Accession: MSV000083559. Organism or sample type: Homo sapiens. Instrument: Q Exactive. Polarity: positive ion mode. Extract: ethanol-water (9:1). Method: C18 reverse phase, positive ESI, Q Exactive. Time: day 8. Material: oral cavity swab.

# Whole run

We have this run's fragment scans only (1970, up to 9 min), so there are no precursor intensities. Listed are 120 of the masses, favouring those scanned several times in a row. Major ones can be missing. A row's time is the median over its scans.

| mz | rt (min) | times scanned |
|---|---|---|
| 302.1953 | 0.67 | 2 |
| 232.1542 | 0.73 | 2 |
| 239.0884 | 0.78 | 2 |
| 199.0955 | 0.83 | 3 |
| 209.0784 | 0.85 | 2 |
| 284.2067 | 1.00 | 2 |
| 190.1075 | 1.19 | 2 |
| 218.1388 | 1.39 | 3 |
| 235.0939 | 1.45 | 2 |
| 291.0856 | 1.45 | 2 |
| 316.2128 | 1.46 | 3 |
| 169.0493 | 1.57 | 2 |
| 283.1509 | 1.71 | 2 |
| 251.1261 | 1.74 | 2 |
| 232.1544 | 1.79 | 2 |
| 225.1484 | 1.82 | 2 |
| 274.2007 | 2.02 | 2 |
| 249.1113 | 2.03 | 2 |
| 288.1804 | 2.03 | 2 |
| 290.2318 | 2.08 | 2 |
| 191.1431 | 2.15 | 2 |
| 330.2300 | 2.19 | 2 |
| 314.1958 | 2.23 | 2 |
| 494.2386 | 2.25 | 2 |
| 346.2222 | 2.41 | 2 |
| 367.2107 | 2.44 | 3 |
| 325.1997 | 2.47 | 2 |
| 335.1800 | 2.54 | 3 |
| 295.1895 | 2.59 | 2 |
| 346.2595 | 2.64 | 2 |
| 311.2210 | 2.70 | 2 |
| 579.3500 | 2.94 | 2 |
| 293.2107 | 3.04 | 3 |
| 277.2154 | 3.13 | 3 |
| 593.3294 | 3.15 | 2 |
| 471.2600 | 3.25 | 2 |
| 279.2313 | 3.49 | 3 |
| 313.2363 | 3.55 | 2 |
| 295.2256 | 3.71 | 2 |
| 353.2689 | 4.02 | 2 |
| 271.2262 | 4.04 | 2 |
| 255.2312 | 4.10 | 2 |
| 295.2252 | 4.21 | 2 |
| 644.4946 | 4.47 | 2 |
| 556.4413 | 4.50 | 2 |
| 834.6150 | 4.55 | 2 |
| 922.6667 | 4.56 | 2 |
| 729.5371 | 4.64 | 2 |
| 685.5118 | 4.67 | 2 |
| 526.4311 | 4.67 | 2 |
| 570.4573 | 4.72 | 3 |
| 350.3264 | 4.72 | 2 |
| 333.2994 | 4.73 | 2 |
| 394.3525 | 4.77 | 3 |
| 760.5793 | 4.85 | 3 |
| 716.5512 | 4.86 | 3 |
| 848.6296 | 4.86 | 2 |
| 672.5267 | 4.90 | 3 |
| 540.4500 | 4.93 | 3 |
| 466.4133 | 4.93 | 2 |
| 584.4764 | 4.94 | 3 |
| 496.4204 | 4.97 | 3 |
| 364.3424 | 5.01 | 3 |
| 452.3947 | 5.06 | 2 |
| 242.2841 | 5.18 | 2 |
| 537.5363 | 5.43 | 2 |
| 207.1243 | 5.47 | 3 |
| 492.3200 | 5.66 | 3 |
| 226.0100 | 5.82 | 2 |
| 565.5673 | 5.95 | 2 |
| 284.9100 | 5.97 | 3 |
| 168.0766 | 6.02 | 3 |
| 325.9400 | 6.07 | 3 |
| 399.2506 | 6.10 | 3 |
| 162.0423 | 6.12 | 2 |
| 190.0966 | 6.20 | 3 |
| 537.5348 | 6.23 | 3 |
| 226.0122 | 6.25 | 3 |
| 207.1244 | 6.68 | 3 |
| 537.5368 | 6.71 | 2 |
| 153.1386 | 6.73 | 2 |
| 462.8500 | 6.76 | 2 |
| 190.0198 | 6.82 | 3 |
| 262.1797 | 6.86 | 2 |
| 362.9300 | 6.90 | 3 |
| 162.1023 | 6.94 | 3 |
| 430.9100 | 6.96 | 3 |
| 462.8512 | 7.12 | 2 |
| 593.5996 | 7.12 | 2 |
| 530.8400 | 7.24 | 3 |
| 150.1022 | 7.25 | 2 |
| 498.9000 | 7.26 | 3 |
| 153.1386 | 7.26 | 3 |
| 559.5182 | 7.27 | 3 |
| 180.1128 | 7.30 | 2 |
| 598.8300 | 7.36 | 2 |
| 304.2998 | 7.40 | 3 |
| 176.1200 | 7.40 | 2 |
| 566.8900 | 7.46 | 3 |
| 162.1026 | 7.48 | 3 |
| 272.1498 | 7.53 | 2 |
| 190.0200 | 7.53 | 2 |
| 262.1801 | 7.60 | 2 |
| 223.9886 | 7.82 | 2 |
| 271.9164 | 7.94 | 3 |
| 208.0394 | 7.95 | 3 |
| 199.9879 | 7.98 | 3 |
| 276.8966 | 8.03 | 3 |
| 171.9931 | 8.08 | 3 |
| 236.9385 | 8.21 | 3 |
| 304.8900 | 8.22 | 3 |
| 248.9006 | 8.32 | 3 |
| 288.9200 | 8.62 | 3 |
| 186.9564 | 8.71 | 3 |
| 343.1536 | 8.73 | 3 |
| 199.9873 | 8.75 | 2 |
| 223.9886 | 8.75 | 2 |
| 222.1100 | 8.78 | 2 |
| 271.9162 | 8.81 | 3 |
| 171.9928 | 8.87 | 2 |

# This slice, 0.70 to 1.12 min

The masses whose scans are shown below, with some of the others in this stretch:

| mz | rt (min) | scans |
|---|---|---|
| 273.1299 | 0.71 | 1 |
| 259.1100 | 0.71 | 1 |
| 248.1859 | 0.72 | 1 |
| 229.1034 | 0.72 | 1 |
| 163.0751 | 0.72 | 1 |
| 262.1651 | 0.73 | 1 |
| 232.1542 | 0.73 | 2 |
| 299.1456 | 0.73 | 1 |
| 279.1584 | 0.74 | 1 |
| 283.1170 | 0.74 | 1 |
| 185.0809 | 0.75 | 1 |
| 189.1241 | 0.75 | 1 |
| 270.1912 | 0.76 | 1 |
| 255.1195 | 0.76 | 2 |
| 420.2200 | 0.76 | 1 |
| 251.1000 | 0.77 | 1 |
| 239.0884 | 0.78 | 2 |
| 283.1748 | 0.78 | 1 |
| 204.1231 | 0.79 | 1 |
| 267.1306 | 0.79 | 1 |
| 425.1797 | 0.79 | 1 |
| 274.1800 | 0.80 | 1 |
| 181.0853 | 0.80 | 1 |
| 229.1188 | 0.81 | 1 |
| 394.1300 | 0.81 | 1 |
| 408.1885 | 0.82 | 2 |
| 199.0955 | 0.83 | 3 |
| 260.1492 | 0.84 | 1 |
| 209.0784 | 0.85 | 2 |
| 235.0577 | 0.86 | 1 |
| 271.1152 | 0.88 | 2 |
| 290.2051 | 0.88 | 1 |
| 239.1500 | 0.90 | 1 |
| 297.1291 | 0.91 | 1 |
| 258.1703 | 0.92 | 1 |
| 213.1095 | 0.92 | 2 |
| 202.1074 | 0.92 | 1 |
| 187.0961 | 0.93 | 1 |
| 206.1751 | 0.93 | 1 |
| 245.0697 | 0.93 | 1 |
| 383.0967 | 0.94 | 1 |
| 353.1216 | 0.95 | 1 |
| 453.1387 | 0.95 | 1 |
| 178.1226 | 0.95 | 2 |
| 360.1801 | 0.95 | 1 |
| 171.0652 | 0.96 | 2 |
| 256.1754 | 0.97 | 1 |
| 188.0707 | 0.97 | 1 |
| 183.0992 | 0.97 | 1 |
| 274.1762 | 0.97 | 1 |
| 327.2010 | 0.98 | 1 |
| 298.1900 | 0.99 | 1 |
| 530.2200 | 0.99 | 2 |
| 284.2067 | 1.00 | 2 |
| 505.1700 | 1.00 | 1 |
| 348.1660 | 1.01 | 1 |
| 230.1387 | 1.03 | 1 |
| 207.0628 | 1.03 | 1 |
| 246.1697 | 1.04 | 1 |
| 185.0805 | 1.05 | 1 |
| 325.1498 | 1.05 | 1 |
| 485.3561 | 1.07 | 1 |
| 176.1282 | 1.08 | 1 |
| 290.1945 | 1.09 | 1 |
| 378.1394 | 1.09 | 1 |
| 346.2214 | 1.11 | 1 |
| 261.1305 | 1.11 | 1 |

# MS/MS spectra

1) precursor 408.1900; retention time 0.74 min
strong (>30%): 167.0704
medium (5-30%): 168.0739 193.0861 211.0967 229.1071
Ion C17H30NO10+, likely [M+NH4]+ of C17H26O10; structure open. Estimated probability 0.95.
Possible structures for C17H26O10 [M+NH4]+ (probability):
  COc1cc(CC(O)CO)cc(OC)c1OC1OC(CO)C(O)C(O)C1O 0.18
  Todatriol glucoside, COc1cc(CC(O)COC2OC(CO)C(O)C(O)C2O)cc(O)c1OC 0.07
  COc1cc(CC(O)COC2OC(CO)C(O)C(O)C2O)cc(OC)c1O 0.04
  COc1cc(CC(CO)OC2OC(CO)C(O)C(O)C2O)cc(OC)c1O (in silico) 0.03
  other 0.68
Fragment ions:
  167.0704 C9H11O3+
  193.0861 C11H13O3+
  211.0967 C11H15O4+ (loss of C6H15NO6)
  229.1071 C11H17O5+ (loss of C6H13NO5)

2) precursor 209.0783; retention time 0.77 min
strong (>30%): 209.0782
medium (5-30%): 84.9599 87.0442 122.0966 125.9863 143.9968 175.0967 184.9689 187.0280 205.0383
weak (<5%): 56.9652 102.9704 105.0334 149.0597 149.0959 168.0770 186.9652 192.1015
Ion formula C9H14NaO4+; adduct and structure open. This ion alone may not settle the call.

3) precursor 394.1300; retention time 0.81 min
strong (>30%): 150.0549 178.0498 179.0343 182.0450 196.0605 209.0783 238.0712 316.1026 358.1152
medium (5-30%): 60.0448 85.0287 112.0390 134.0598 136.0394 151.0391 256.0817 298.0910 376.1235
Small ions: 112.0390 C5H6NO2+, 85.0287 C4H5O2+, 60.0448 C2H6NO+. Tentative formulas, best first: C13H25NNaO11+ 0.17.

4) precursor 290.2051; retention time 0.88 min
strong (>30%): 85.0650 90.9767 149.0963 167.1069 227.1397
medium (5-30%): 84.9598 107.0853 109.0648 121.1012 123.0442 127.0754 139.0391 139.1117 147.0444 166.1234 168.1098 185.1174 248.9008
No annotation.

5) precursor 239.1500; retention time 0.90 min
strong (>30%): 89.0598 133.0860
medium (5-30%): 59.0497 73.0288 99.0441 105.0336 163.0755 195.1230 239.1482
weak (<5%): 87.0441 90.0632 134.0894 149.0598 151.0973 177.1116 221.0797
Ion formula C10H23O6+; adduct and structure open. Estimated probability 1.00. Class: Organooxygen compounds. May be an in-source fragment.
Fragment ions:
  59.0497 C3H7O+ (loss of C7H16O5)
  73.0288 C3H5O2+
  87.0441 C4H7O2+
  89.0598 C4H9O2+ (loss of C6H14O4)
  99.0441 C5H7O2+
  105.0336 C7H5O+
  133.0860 C6H13O3+ (loss of C4H10O3)
  177.1116 C8H17O4+ (loss of C2H6O2)
  195.1230 C8H19O5+ (loss of C2H4O)
  239.1482 precursor

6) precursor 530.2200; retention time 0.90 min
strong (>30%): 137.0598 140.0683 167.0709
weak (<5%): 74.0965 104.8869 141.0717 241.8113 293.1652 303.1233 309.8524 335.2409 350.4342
Best ion formula, uncertain: C24H36NO12+. This scan alone may not settle the call. Some main peaks are unassigned, so the spectrum may be mixed.

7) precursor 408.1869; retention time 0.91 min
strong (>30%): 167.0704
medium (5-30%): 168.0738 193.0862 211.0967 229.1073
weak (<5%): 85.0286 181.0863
Tentatively COc1cc(CC(O)CO)cc(OC)c1OC1OC(CO)C(O)C(O)C1O or a related isomer (C17H26O10, [M+NH4]+). Estimated probability 0.53.
Fragment ions:
  167.0704 C9H11O3+
  193.0862 C11H13O3+
  211.0967 C11H15O4+ (loss of C6H15NO6)
  229.1073 C11H17O5+ (loss of C6H13NO5)

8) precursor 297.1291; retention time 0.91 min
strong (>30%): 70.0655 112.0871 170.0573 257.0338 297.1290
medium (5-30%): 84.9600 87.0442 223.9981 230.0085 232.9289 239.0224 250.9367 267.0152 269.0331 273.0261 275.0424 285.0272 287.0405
Small ions: 87.0442 C4H7O2+, 70.0655 C4H8N+.

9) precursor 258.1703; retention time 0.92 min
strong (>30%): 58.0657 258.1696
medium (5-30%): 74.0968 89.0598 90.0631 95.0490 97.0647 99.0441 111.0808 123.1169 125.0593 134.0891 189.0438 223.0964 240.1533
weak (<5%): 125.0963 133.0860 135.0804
Ion C13H24NO4+, likely [M+H]+ of C13H23NO4; structure open. Estimated probability 0.82.
Possible structures for C13H23NO4 [M+H]+ (probability):
  COC(=O)CC(=O)OC1CC(C)(C)NC(C)(C)C1 0.14
  2-(2,2,6,6-tetramethylpiperidin-4-yl)butanedioic acid, CC1(C)CC(C(CC(=O)O)C(=O)O)CC(C)(C)N1 0.06
  4-oxo-4-(2,2,6,6-tetramethylpiperidin-4-yl)oxybutanoic acid, CC1(C)CC(OC(=O)CCC(=O)O)CC(C)(C)N1 0.03
  other 0.77
Fragment ions:
  58.0657 C3H8N+
  74.0968 C4H12N+ (loss of C9H12O4)
  89.0598 C4H9O2+ (loss of C9H15NO2)
  95.0490 C6H7O+ (loss of C7H17NO3)
  97.0647 C6H9O+ (loss of C7H15NO3)
  99.0441 C5H7O2+ (loss of C8H17NO2)
  111.0808 C7H11O+ (loss of C6H13NO3)
  123.1169 C9H15+ (loss of C4H9NO4)
  125.0593 C7H9O2+ (loss of C6H15NO2)
  125.0963 C8H13O+ (loss of C5H11NO3)
  133.0860 C6H13O3+ (loss of C7H11NO)
  135.0804 C9H11O+
  258.1696 precursor

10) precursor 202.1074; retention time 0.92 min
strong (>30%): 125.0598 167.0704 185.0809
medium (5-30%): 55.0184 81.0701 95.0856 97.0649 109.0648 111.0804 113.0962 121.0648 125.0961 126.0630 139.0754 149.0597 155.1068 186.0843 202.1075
Ion formula C9H16NO4+; adduct and structure open. Estimated probability 1.00.
Fragment ions:
  55.0184 C3H3O+ (loss of C6H13NO3)
  81.0701 C6H9+ (loss of C3H7NO4)
  95.0856 C7H11+ (loss of C2H5NO4)
  97.0649 C6H9O+ (loss of C3H7NO3)
  109.0648 C7H9O+ (loss of C2H7NO3)
  111.0804 C7H11O+ (loss of C2H5NO3)
  113.0962 C7H13O+ (loss of C2H3NO3)
  121.0648 C8H9O+
  125.0598 C7H9O2+ (loss of C2H7NO2)
  125.0961 C8H13O+ (loss of CH3NO3)
  139.0754 C8H11O2+ (loss of CH5NO2)
  149.0597 C9H9O2+ (loss of 2 H2O + NH3)
  167.0704 C9H11O3+ (loss of H2O + NH3)
  185.0809 C9H13O4+ (loss of NH3)
  202.1075 precursor

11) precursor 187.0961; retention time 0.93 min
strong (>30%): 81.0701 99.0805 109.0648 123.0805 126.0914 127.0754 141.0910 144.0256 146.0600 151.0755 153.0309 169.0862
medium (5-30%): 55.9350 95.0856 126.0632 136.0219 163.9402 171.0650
Ion C9H15O4+, likely [M+H]+ of C9H14O4; structure open. Estimated probability 0.96.
Fragment ions:
  81.0701 C6H9+ (loss of C3H6O4)
  95.0856 C7H11+ (loss of C2H4O4)
  99.0805 C6H11O+ (loss of C3H4O3)
  109.0648 C7H9O+ (loss of C2H6O3)
  123.0805 C8H11O+ (loss of CH2O2 + H2O)
  127.0754 C7H11O2+ (loss of C2H4O2)
  141.0910 C8H13O2+ (loss of CH2O2)
  151.0755 C9H11O2+ (loss of 2 H2O)
  169.0862 C9H13O3+ (loss of H2O)
  171.0650 C8H11O4+ (loss of CH4)

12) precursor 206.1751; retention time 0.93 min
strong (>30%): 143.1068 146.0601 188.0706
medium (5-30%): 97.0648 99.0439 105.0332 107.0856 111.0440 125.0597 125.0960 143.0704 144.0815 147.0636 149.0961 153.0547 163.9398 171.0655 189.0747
Ion formula C10H24NO3+; adduct and structure open. This scan alone may not settle the call. Some main peaks are unassigned, so the spectrum may be mixed.

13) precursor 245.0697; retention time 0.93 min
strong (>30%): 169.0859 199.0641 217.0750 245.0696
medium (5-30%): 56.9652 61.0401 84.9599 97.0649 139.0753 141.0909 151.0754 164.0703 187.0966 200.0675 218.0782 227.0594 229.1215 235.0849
Likely metal adduct ion. Estimated probability 0.66.

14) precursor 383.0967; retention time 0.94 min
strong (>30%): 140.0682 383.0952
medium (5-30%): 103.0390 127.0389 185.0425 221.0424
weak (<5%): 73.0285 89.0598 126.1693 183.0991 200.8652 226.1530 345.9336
Ion C15H20NaO10+, likely [M+Na]+ of C15H20O10; structure open. Estimated probability 0.92.
Possible structures for C15H20O10 [M+Na]+ (probability):
  Glucosyringic acid, COc1cc(C(=O)O)cc(OC)c1OC1OC(CO)C(O)C(O)C1O 0.06
  Benzoic acid + 1O, 2MeO, O-Hex, COc1cc(C(=O)OC2OC(CO)C(O)C(O)C2O)cc(OC)c1O 0.04
  other 0.90
Fragment ions:
  73.0285 C3H5O2+
  89.0598 C4H9O2+
  103.0390 C4H7O3+
  127.0389 C6H7O3+
  183.0991 C8H16NaO3+ (loss of C7H4O7)
  185.0425 C6H10NaO5+ (loss of C9H10O5)
  221.0424 C9H10NaO5+ (loss of C6H10O5)
  383.0952 precursor

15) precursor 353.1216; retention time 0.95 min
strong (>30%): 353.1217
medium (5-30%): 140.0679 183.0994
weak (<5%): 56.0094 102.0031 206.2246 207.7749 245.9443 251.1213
Best ion formula, uncertain: C15H22NaO8+. This scan alone may not settle the call.

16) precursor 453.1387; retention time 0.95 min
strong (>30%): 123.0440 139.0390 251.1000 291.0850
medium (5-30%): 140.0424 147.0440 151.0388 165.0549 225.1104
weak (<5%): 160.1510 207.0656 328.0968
Ion C21H25O11+, likely [M+H]+ of C21H24O11; structure open. Estimated probability 0.97. Class: Flavonoids.
Possible structures for C21H24O11 [M+H]+ (probability):
  Catechin 7-O-glucopyranoside, OCC1OC(Oc2cc(O)c3c(c2)OC(c2ccc(O)c(O)c2)C(O)C3)C(O)C(O)C1O 0.50
  Catechin-5-O-glucoside, OCC1OC(Oc2cc(O)cc3c2CC(O)C(c2ccc(O)c(O)c2)O3)C(O)C(O)C1O 0.17
  Catechin 4'-O-glucopyranoside, OCC1OC(Oc2ccc(C3Oc4cc(O)cc(O)c4CC3O)cc2O)C(O)C(O)C1O 0.07
  Catechin 3'-glucoside, OCC1OC(Oc2cc(C3Oc4cc(O)cc(O)c4CC3O)ccc2O)C(O)C(O)C1O 0.05
  other 0.21
Fragment ions:
  123.0440 C7H7O2+
  139.0390 C7H7O3+
  147.0440 C9H7O2+
  151.0388 C8H7O3+
  165.0549 C9H9O3+
  207.0656 C11H11O4+
  291.0850 C15H15O6+ (loss of C6H10O5)

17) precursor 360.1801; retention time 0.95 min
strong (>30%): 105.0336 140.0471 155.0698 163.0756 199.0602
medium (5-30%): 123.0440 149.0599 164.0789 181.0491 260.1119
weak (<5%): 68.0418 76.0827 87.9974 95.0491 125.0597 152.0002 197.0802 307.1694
Best ion formula, uncertain: C20H26NO5+. Estimated probability 0.81.
Possible structures for C20H22O5 [M+NH4]+ (probability):
  Di(propylene glycol) dibenzoate, CC(COCC(C)OC(=O)c1ccccc1)OC(=O)c1ccccc1 0.32
  2-(2-benzoyloxypropoxy)propyl benzoate, CC(COC(=O)c1ccccc1)OCC(C)OC(=O)c1ccccc1 0.10
  3-(3-benzoyloxypropoxy)propyl benzoate, O=C(OCCCOCCCOC(=O)c1ccccc1)c1ccccc1 0.09
  2-(1-benzoyloxypropan-2-yloxy)propyl benzoate, CC(COC(=O)c1ccccc1)OC(C)COC(=O)c1ccccc1 0.04
  other 0.45
Fragment ions:
  95.0491 C6H7O+
  105.0336 C7H5O+
  123.0440 C7H7O2+
  125.0597 C7H9O2+
  140.0471 C7H8O3+•
  149.0599 C9H9O2+
  155.0698 C8H11O3+
  163.0756 C10H11O2+ (loss of C10H15NO3)
  181.0491 C9H9O4+ (loss of C11H17NO)
  197.0802 C10H13O4+ (loss of C10H13NO)
  199.0602 C9H11O5+ (loss of C11H15N)

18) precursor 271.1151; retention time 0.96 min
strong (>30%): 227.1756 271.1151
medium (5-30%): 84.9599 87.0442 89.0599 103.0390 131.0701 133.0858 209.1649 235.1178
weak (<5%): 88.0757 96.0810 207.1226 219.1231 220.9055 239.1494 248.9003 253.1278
Ion C11H20NaO6+, likely [M+Na]+ of C11H20O6; structure open. This scan alone may not settle the call. Estimated probability 0.77.
Fragment ions:
  87.0442 C4H7O2+ (loss of C7H13NaO4)
  89.0599 C4H9O2+ (loss of C7H11NaO4)
  103.0390 C4H7O3+ (loss of C7H13NaO3)
  131.0701 C6H11O3+ (loss of C5H9NaO3)
  133.0858 C6H13O3+ (loss of C5H7NaO3)
  207.1226 C9H19O5+ (loss of C2HNaO)
  219.1231 C10H19O5+ (loss of CHNaO)
  235.1178 C10H19O6+ (loss of CHNa)
  271.1151 precursor

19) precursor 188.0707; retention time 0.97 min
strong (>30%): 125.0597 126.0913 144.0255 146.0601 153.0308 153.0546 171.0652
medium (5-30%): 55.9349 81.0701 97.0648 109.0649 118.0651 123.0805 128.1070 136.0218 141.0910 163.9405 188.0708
Best ion formula, uncertain: C11H10NO2+. Some main peaks are unassigned, so the spectrum may be mixed.

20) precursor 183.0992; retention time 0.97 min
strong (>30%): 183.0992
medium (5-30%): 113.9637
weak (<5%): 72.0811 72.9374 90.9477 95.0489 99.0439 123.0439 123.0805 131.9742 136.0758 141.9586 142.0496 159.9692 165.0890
Best ion formula, uncertain: C6H11N6O+. This scan alone may not settle the call.

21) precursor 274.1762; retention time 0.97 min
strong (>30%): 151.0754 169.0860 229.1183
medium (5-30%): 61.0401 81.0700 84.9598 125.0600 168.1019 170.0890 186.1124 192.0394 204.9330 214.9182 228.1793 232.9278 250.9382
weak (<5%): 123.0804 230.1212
Ion C12H24N3O4+, likely [M+H]+ of C12H23N3O4; structure open. This scan alone may not settle the call. Estimated probability 0.83.
Fragment ions:
  81.0700 C6H9+ (loss of C6H15N3O4)
  123.0804 C8H11O+ (loss of C4H13N3O3)
  125.0600 C7H9O2+ (loss of C5H15N3O2)
  151.0754 C9H11O2+
  168.1019 C9H14NO2+ (loss of C3H10N2O2)
  169.0860 C9H13O3+ (loss of C3H11N3O)
  186.1124 C9H16NO3+ (loss of C3H8N2O)
  229.1183 C10H17N2O4+ (loss of C2H7N)

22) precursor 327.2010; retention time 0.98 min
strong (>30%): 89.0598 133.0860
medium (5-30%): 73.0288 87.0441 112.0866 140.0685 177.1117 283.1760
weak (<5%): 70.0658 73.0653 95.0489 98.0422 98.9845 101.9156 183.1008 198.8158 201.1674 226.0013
Tentatively heptaethylene glycol, OCCOCCOCCOCCOCCOCCOCCO (C14H30O8, [M+H]+). Estimated probability 0.58. Class: Organooxygen compounds.
Possible structures for C14H30O8 [M+H]+ (probability):
  heptaethylene glycol, OCCOCCOCCOCCOCCOCCOCCO 0.58
  other 0.42
Fragment ions:
  73.0288 C3H5O2+
  87.0441 C4H7O2+
  89.0598 C4H9O2+
  133.0860 C6H13O3+ (loss of C8H18O5)
  177.1117 C8H17O4+ (loss of C6H14O4)
  283.1760 C12H27O7+ (loss of C2H4O)

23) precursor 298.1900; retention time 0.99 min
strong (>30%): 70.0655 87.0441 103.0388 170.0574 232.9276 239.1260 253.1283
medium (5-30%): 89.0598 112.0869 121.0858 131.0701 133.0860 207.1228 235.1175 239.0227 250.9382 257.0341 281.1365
Small ions: 121.0858 C5H13O3+, 89.0598 C4H9O2+, 87.0441 C4H7O2+, 70.0655 C4H8N+.

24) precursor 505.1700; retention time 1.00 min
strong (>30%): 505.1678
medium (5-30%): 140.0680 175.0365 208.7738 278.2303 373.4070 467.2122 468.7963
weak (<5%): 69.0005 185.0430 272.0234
Best ion formula, uncertain: C23H30NaO11+. This scan alone may not settle the call.

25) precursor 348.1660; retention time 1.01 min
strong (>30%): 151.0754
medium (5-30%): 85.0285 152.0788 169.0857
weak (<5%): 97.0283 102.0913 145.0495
C15H22O8, [M+NH4]+: Homovanillyl alcohol 4-O-glucoside or an isomer (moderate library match). COc1cc(CCO)ccc1OC1OC(CO)C(O)C(O)C1O. Compound class: Organooxygen compounds.
Fragment ions:
  85.0285 C4H5O2+
  145.0495 C6H9O4+
  151.0754 C9H11O2+ (loss of C6H15NO6)
  169.0857 C9H13O3+ (loss of C6H13NO5)

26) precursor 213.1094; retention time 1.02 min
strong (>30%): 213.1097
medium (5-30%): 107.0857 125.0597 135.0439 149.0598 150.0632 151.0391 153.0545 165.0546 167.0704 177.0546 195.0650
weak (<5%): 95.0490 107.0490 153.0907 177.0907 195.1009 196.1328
Best ion formula, uncertain: C9H18NaO4+. This spectrum alone may not be enough to confirm it.

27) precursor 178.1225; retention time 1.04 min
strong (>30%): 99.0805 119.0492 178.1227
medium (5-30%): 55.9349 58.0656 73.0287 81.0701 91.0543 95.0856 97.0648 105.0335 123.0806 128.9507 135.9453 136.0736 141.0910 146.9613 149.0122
Tentatively trimethyl(phenacyl)azanium, C[N+](C)(C)CC(=O)c1ccccc1 or a related isomer (C11H16NO, [M]+). Estimated probability 0.50.
Possible structures for C11H16NO [M]+ (probability):
  trimethyl(phenacyl)azanium, C[N+](C)(C)CC(=O)c1ccccc1 0.48
  other 0.52
Fragment ions:
  58.0656 C3H8N+ (loss of C8H8O)
  81.0701 C6H9+ (loss of C5H7NO)
  91.0543 C7H7+ (loss of C4H9NO)
  95.0856 C7H11+ (loss of C4H5NO)
  97.0648 C6H9O+ (loss of C5H7N)
  99.0805 C6H11O+ (loss of C5H5N)
  105.0335 C7H5O+ (loss of C4H11N)
  119.0492 C8H7O+ (loss of C3H9N)
  123.0806 C8H11O+ (loss of C3H5N)
  178.1227 precursor

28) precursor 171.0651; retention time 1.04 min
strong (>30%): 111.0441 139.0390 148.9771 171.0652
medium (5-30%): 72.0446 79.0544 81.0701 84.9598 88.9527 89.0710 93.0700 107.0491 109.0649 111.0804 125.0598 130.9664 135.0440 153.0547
Ion C8H11O4+, likely [M+H]+ of C8H10O4; structure open. Estimated probability 0.97.
Fragment ions:
  79.0544 C6H7+ (loss of C2H4O4)
  81.0701 C6H9+ (loss of C2H2O4)
  93.0700 C7H9+ (loss of CH2O4)
  107.0491 C7H7O+ (loss of CH2O2 + H2O)
  109.0649 C7H9O+ (loss of CH2O3)
  111.0441 C6H7O2+ (loss of C2H4O2)
  125.0598 C7H9O2+ (loss of CH2O2)
  135.0440 C8H7O2+ (loss of 2 H2O)
  139.0390 C7H7O3+ (loss of CH4O)
  153.0547 C8H9O3+ (loss of H2O)
  171.0652 precursor

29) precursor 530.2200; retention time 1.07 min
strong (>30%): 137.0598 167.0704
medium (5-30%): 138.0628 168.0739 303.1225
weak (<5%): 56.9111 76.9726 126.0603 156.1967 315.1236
Ion C24H36NO12+, likely [M+NH4]+ of C24H32O12; structure open. Estimated probability 0.99.
Fragment ions:
  137.0598 C8H9O2+
  167.0704 C9H11O3+
  303.1225 C17H19O5+

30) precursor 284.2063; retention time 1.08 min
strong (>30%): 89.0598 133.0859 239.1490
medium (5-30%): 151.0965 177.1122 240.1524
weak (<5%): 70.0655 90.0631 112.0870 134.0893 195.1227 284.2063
Tentatively 3,6,9,12,15-Pentaoxaheptadecan-1-ol, CCOCCOCCOCCOCCOCCO (C12H26O6, [M+NH4]+). Estimated probability 0.55. Class: Organooxygen compounds.
Possible structures for C12H26O6 [M+NH4]+ (probability):
  3,6,9,12,15-Pentaoxaheptadecan-1-ol, CCOCCOCCOCCOCCOCCO 0.55
  other 0.45
Fragment ions:
  89.0598 C4H9O2+
  133.0859 C6H13O3+
  151.0965 C6H15O4+ (loss of C6H15NO2)
  239.1490 C10H23O6+ (loss of C2H7N)
  284.2063 precursor

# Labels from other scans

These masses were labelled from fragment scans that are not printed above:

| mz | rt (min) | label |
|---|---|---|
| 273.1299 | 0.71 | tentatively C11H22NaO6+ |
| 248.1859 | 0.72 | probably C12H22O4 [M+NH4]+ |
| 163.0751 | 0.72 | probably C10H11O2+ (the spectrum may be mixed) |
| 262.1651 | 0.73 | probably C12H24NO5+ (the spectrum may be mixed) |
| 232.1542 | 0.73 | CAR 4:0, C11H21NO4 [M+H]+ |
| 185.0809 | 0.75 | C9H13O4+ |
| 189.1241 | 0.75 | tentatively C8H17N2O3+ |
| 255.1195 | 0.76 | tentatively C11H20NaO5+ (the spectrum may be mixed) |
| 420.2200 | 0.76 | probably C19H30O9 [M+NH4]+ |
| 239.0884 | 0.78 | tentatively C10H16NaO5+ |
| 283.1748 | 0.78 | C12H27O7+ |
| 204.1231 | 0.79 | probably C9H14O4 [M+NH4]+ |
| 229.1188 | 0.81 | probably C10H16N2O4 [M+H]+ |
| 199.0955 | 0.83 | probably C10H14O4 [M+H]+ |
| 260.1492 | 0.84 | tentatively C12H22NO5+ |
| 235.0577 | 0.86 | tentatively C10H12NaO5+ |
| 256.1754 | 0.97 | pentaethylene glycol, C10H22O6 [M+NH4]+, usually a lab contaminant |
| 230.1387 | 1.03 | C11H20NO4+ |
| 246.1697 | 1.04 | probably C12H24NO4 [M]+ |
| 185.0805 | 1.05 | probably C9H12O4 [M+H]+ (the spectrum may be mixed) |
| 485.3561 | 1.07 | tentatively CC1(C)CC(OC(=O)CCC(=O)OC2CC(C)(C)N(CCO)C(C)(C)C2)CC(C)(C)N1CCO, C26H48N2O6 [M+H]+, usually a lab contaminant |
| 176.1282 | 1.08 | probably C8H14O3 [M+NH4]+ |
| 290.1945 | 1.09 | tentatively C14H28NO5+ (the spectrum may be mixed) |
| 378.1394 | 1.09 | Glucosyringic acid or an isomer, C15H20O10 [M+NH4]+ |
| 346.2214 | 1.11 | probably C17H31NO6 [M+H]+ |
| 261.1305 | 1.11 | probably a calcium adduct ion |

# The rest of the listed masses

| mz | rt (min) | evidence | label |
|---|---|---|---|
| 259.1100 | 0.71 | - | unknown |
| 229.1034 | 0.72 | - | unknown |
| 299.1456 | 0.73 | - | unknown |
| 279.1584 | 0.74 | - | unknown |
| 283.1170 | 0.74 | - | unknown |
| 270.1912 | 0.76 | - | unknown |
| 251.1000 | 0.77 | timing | probably [M+Na]+ of the molecule that gives 229.1188 (C10H16N2O4) |
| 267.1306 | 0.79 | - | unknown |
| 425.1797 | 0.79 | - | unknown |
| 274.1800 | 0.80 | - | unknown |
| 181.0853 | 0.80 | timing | probably [M+H-H2O]+ of the molecule that gives 199.0955 (C10H14O4) |
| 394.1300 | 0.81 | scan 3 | unknown |
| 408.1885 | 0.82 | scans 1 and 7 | tentatively COc1cc(CC(O)CO)cc(OC)c1OC1OC(CO)C(O)C(O)C1O or an isomer, C17H26O10 [M+NH4]+ |
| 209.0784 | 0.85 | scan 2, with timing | probably [M+Na]+ of the molecule that gives 187.0961 (C9H14O4) |
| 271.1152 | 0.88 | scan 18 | probably C11H20O6 [M+Na]+ |
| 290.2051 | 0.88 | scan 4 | unknown |
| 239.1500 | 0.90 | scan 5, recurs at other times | C10H23O6+ (perhaps background, or a peak's tail) |
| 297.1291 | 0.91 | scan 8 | unknown |
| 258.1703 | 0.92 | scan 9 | probably C13H23NO4 [M+H]+ |
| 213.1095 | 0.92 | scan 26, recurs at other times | tentatively C9H18NaO4+ (perhaps background, or a peak's tail) |
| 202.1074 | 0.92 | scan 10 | C9H16NO4+ |
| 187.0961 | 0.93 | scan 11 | probably C9H14O4 [M+H]+ |
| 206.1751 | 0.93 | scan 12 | probably C10H24NO3+ (the spectrum may be mixed) |
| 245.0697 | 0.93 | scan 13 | probably a metal adduct ion |
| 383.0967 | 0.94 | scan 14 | probably C15H20O10 [M+Na]+ |
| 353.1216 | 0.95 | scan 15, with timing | probably [M+Na]+ of the molecule that gives 348.1660 (tentatively Homovanillyl alcohol 4-O-glucoside or an isomer) |
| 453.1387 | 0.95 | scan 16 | probably C21H24O11 [M+H]+ |
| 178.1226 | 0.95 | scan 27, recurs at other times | tentatively trimethyl(phenacyl)azanium or an isomer, C11H16NO [M]+ (perhaps background, or a peak's tail) |
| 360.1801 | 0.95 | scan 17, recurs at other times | tentatively C20H26NO5+ (perhaps background, or a peak's tail) |
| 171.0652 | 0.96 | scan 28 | probably C8H10O4 [M+H]+ |
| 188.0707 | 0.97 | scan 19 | tentatively C11H10NO2+ (the spectrum may be mixed) |
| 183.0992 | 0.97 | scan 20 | tentatively C6H11N6O+ |
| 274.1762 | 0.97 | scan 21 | probably C12H23N3O4 [M+H]+ |
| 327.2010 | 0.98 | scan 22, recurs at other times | tentatively heptaethylene glycol, C14H30O8 [M+H]+, usually a lab contaminant (perhaps background, or a peak's tail) |
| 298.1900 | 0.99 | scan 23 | unknown |
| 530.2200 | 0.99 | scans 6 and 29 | probably C24H32O12 [M+NH4]+ |
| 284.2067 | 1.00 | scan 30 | tentatively 3,6,9,12,15-Pentaoxaheptadecan-1-ol, C12H26O6 [M+NH4]+, usually a lab contaminant |
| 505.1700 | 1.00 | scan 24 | tentatively C23H30NaO11+ |
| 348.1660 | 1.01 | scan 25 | tentatively Homovanillyl alcohol 4-O-glucoside or an isomer, C15H22O8 [M+NH4]+ |
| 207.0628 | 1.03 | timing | probably [M+Na]+ of the molecule that gives 185.0805 (C9H12O4) |
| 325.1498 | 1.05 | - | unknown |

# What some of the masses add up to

- At 0.81 min, 2 masses probably come from one molecule, C10H16N2O4: 229.1188 [M+H]+ and 251.1000 [M+Na]+.
- At 0.83 min, 2 masses probably come from one molecule, C10H14O4: 199.0955 [M+H]+ and 181.0853 [M+H-H2O]+.
- At 0.93 min, 2 masses probably come from one molecule, C9H14O4: 187.0961 [M+H]+ and 209.0784 [M+Na]+.
- At 1.01 min, 2 masses probably come from one molecule, tentatively Homovanillyl alcohol 4-O-glucoside or an isomer (C15H22O8): 348.1660 [M+NH4]+ and 353.1216 [M+Na]+.
- At 1.05 min, 2 masses probably come from one molecule, C9H12O4: 185.0805 [M+H]+ and 207.0628 [M+Na]+.